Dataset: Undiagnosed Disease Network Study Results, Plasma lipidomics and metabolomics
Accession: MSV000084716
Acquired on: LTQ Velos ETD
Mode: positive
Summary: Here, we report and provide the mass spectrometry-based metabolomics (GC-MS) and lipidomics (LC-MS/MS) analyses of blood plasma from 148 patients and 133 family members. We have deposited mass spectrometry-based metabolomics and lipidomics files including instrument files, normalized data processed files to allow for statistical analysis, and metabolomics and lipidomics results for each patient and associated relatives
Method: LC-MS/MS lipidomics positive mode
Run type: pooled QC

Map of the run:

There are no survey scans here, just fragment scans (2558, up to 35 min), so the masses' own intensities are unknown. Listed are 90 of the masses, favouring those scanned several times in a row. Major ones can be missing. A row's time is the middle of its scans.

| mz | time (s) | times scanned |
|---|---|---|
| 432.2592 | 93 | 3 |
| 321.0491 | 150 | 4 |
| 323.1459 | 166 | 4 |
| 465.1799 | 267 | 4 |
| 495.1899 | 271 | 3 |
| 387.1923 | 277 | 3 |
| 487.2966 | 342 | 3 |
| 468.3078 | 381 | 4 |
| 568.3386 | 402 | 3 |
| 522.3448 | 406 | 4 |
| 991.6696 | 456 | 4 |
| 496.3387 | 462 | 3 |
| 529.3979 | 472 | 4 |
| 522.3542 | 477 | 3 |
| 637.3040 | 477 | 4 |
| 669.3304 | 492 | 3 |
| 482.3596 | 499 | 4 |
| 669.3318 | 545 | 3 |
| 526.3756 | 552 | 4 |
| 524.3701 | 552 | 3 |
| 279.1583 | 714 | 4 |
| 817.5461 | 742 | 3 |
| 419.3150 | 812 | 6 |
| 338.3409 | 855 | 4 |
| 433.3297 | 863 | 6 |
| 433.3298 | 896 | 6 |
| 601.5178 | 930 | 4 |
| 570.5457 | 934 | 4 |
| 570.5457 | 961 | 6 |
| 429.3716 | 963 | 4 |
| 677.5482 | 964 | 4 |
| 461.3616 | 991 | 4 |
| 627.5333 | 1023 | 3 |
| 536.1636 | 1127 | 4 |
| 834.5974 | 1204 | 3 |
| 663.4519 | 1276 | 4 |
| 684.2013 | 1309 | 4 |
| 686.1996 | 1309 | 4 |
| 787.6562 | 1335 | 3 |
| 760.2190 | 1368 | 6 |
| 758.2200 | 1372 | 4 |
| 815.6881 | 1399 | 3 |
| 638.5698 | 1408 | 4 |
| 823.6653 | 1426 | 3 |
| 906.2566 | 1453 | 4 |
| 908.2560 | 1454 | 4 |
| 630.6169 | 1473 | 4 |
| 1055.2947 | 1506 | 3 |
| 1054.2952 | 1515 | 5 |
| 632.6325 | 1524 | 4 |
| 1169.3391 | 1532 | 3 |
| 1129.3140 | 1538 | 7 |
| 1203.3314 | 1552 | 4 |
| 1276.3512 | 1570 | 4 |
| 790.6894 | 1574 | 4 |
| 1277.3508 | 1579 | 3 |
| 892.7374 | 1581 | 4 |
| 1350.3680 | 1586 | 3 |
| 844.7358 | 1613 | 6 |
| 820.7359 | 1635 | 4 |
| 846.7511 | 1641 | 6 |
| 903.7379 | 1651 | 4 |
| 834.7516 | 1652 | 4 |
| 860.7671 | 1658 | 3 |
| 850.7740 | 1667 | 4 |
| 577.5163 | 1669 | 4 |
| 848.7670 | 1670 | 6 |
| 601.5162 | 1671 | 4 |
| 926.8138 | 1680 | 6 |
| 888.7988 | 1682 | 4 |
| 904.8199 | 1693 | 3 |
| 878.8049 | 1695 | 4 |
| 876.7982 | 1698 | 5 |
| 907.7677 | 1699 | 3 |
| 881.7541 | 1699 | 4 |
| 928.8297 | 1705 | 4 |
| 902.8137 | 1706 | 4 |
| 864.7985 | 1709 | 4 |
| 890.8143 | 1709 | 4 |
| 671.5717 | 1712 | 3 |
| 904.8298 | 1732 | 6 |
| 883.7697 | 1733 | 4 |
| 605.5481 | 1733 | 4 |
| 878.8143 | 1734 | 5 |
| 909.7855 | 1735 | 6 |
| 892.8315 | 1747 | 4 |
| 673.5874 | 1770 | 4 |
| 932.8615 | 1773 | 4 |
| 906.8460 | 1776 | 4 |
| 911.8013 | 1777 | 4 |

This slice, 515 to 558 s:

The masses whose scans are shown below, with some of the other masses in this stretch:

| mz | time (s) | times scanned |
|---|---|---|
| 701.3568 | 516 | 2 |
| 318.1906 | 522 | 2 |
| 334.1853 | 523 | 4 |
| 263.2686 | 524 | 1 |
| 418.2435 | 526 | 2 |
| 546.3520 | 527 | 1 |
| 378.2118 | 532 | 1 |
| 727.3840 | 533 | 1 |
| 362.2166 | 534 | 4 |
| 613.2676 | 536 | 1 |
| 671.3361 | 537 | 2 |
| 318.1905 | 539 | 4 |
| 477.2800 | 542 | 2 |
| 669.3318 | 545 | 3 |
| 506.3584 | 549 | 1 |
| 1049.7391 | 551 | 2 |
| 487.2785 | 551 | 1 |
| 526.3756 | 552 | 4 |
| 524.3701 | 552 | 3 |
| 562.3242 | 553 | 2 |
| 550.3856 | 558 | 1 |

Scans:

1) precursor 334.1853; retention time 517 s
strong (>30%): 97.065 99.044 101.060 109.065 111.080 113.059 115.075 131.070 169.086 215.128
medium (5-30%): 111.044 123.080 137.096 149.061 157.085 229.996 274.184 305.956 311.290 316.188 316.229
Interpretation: Tentative composition C15H28NO7+. This spectrum alone may not be enough to confirm it. Estimated probability 0.79.
Annotated peaks: m/z 97.065 C6H9O+; m/z 99.044 C5H7O2+; m/z 101.060 C5H9O2+; m/z 109.065 C7H9O+; m/z 111.044 C6H7O2+; m/z 111.080 C7H11O+; m/z 113.059 C6H9O2+; m/z 115.075 C6H11O2+; m/z 123.080 C8H11O+; m/z 131.070 C6H11O3+; m/z 137.096 C9H13O+; m/z 157.085 C8H13O3+; m/z 169.086 C9H13O3+; m/z 215.128 C11H19O4+

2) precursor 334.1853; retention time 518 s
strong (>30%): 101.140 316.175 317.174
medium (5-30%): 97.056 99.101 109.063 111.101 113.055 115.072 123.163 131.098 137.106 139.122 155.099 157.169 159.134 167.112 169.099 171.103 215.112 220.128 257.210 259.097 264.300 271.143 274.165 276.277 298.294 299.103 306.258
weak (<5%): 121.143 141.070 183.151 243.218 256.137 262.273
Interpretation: Precursor loses H2O to 316.175, C2H4O2 to 274.165.

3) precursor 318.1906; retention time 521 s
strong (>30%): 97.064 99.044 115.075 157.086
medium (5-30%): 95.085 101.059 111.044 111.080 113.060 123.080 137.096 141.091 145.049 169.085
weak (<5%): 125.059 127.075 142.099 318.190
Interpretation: Likely formula C15H24O6 ([M+NH4]+, ion C15H28NO6+). Estimated probability 0.87.
Ranked candidates for C15H24O6 [M+NH4]+: CC=COC1C(C2COC(C)(C)O2)OC2OC(C)(C)OC21, p=0.11; something else, p=0.89
Annotated peaks: m/z 95.085 C7H11+; m/z 97.064 C6H9O+; m/z 99.044 C5H7O2+; m/z 101.059 C5H9O2+; m/z 111.044 C6H7O2+; m/z 111.080 C7H11O+; m/z 113.060 C6H9O2+; m/z 115.075 C6H11O2+; m/z 123.080 C8H11O+; m/z 125.059 C7H9O2+; m/z 127.075 C7H11O2+; m/z 137.096 C9H13O+; m/z 141.091 C8H13O2+; m/z 145.049 C6H9O4+; m/z 157.086 C8H13O3+; m/z 169.085 C9H13O3+; m/z 318.190 C15H28NO6+ (precursor)

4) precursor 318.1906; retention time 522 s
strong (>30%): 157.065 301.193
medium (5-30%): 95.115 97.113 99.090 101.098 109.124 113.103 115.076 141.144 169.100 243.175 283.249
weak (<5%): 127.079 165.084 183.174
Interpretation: The ion is C15H28NO6+. A better scan would help confirm this. Some main peaks are unassigned, so the spectrum may be mixed.

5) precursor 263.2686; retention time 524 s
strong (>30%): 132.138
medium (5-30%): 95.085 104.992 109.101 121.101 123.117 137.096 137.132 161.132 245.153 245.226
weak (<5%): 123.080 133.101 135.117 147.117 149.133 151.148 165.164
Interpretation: Tentative composition C14H35N2O2+. Estimated probability 0.74.
Annotated peaks: m/z 95.085 C7H11+; m/z 109.101 C8H13+; m/z 121.101 C9H13+; m/z 123.117 C9H15+; m/z 132.138 C7H18NO+; m/z 135.117 C10H15+; m/z 137.132 C10H17+

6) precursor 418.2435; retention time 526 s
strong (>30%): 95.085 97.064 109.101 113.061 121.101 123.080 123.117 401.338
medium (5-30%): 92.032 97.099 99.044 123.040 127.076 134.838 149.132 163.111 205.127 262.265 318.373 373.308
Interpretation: Tentative composition C20H36NO8+. A better scan would help confirm this. Estimated probability 0.67.
Annotated peaks: m/z 95.085 C7H11+; m/z 97.064 C6H9O+; m/z 99.044 C5H7O2+; m/z 109.101 C8H13+; m/z 121.101 C9H13+; m/z 123.080 C8H11O+; m/z 123.117 C9H15+; m/z 149.132 C11H17+; m/z 163.111 C11H15O+

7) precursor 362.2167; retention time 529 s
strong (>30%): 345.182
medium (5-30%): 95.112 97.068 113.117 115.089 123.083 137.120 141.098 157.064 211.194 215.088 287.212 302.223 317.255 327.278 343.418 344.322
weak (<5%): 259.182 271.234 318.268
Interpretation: The ion is C17H32NO7+. A better scan would help confirm this.

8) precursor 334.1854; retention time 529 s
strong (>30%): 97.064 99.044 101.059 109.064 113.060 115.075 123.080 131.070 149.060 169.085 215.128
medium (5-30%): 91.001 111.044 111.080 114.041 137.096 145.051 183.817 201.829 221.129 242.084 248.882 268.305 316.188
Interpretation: Tentative composition C15H28NO7+. This spectrum alone may not be enough to confirm it. Estimated probability 0.80.
Annotated peaks: m/z 97.064 C6H9O+; m/z 99.044 C5H7O2+; m/z 101.059 C5H9O2+; m/z 109.064 C7H9O+; m/z 111.044 C6H7O2+; m/z 111.080 C7H11O+; m/z 113.060 C6H9O2+; m/z 115.075 C6H11O2+; m/z 123.080 C8H11O+; m/z 131.070 C6H11O3+; m/z 137.096 C9H13O+; m/z 149.060 C9H9O2+; m/z 169.085 C9H13O3+; m/z 215.128 C11H19O4+

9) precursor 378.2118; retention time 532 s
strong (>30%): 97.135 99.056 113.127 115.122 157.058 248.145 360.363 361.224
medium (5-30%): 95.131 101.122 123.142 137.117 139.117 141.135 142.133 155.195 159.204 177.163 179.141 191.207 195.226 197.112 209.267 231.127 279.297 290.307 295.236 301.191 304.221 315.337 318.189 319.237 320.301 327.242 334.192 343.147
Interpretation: Fragments with one fitting formula: 142.133 C7H16N3+, 115.122 C6H15N2+.

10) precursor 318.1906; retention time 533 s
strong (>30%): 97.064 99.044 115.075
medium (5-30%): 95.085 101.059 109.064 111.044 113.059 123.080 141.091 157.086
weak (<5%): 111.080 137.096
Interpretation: Likely formula C15H24O6 ([M+NH4]+, ion C15H28NO6+). Estimated probability 0.88.
Ranked candidates for C15H24O6 [M+NH4]+: CC=COC1C(C2COC(C)(C)O2)OC2OC(C)(C)OC21, p=0.11; something else, p=0.89
Annotated peaks: m/z 95.085 C7H11+; m/z 97.064 C6H9O+; m/z 99.044 C5H7O2+; m/z 101.059 C5H9O2+; m/z 109.064 C7H9O+; m/z 111.044 C6H7O2+; m/z 111.080 C7H11O+; m/z 113.059 C6H9O2+; m/z 115.075 C6H11O2+; m/z 123.080 C8H11O+; m/z 137.096 C9H13O+; m/z 141.091 C8H13O2+; m/z 157.086 C8H13O3+

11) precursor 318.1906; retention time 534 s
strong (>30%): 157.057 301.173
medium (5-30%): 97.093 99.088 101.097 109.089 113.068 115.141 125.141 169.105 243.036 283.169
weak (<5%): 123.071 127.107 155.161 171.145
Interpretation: The ion is C15H28NO6+. A better scan would help confirm this. Some main peaks are unassigned, so the spectrum may be mixed.

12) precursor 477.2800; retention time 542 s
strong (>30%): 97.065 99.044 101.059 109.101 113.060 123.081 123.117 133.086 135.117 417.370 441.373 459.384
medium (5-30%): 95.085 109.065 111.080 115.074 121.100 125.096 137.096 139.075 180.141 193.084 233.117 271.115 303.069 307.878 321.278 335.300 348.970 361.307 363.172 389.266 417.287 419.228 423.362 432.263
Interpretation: Fragments with one fitting formula: 137.096 C9H13O+, 135.117 C10H15+, 133.086 C6H13O3+, 125.096 C8H13O+, 123.117 C9H15+, 123.081 C8H11O+, 113.060 C6H9O2+, 111.080 C7H11O+, 109.101 C8H13+, 101.059 C5H9O2+, 99.044 C5H7O2+, 97.065 C6H9O+, 95.085 C7H11+. Often a marker: 133.086 (polyethylene glycol unit); isomers are possible.

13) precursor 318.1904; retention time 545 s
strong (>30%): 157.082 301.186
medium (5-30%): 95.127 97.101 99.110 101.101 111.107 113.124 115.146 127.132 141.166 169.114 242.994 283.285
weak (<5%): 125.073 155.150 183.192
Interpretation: The ion is C15H28NO6+. A better scan would help confirm this.

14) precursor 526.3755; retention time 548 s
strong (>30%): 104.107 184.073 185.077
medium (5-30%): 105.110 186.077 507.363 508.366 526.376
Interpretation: Tentative composition C26H55NO7P+. The selected precursor is its M+2 isotope peak. Estimated probability 0.86.

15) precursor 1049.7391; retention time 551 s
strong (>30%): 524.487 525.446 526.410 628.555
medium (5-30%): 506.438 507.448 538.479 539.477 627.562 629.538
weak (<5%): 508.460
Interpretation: Tentative composition C52H109N2O14P2+. The selected precursor is its M+2 isotope peak.

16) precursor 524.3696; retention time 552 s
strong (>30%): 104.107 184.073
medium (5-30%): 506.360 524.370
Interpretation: lysophosphatidylcholine; LPC 18:0; C26H54NO7P; [M+H]+.
Annotated peaks: m/z 104.107 C5H14NO+; m/z 184.073 C5H15NO4P+; m/z 506.360 C26H53NO6P+ (H2O lost); m/z 524.370 C26H55NO7P+ (precursor)

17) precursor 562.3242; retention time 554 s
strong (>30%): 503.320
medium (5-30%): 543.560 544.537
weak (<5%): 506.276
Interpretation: Comes out with scan 16, and together they fit one molecule, C26H54NO7P, as [M+H]+ there and [M+K]+ here. The ion is then C26H54KNO7P+.

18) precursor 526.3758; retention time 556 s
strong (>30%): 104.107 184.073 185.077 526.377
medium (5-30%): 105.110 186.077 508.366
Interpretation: Tentative composition C26H55NO7P+. The selected precursor is its M+2 isotope peak. Estimated probability 0.87.

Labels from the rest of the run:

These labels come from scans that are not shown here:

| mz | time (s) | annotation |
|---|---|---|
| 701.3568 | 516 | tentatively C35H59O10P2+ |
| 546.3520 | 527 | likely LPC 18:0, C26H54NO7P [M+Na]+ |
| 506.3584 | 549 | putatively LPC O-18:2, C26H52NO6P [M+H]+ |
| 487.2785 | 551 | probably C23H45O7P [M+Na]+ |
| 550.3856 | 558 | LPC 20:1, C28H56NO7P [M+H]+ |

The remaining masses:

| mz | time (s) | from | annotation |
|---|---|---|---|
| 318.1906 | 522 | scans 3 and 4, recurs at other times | probably C15H24O6 [M+NH4]+ (perhaps background, or a peak's tail) |
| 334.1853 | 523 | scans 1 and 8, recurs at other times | tentatively C15H28NO7+ (perhaps background, or a peak's tail) |
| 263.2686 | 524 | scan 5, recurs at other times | tentatively C14H35N2O2+ (perhaps background, or a peak's tail) |
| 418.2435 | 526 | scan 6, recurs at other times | tentatively C20H36NO8+ (perhaps background, or a peak's tail) |
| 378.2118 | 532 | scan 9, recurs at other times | unlabelled (perhaps background, or a peak's tail) |
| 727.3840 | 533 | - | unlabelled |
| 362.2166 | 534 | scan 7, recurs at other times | probably C17H32NO7+ (perhaps background, or a peak's tail) |
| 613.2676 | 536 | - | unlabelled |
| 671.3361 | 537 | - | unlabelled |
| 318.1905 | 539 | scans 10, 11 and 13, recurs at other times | probably C15H24O6 [M+NH4]+ (perhaps background, or a peak's tail) |
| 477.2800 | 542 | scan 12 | unlabelled |
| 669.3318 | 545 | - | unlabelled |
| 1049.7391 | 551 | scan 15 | perhaps an isotope peak of C52H109N2O14P2+ |
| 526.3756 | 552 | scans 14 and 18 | perhaps an isotope peak of C26H55NO7P+ |
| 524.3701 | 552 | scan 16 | LPC 18:0, C26H54NO7P [M+H]+ |
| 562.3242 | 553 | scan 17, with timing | probably [M+K]+ of the molecule that gives 524.3701 (LPC 18:0) |

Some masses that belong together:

- At 552 s, 2 masses probably come from one molecule, LPC 18:0 (C26H54NO7P): 524.3701 [M+H]+ and 562.3242 [M+K]+.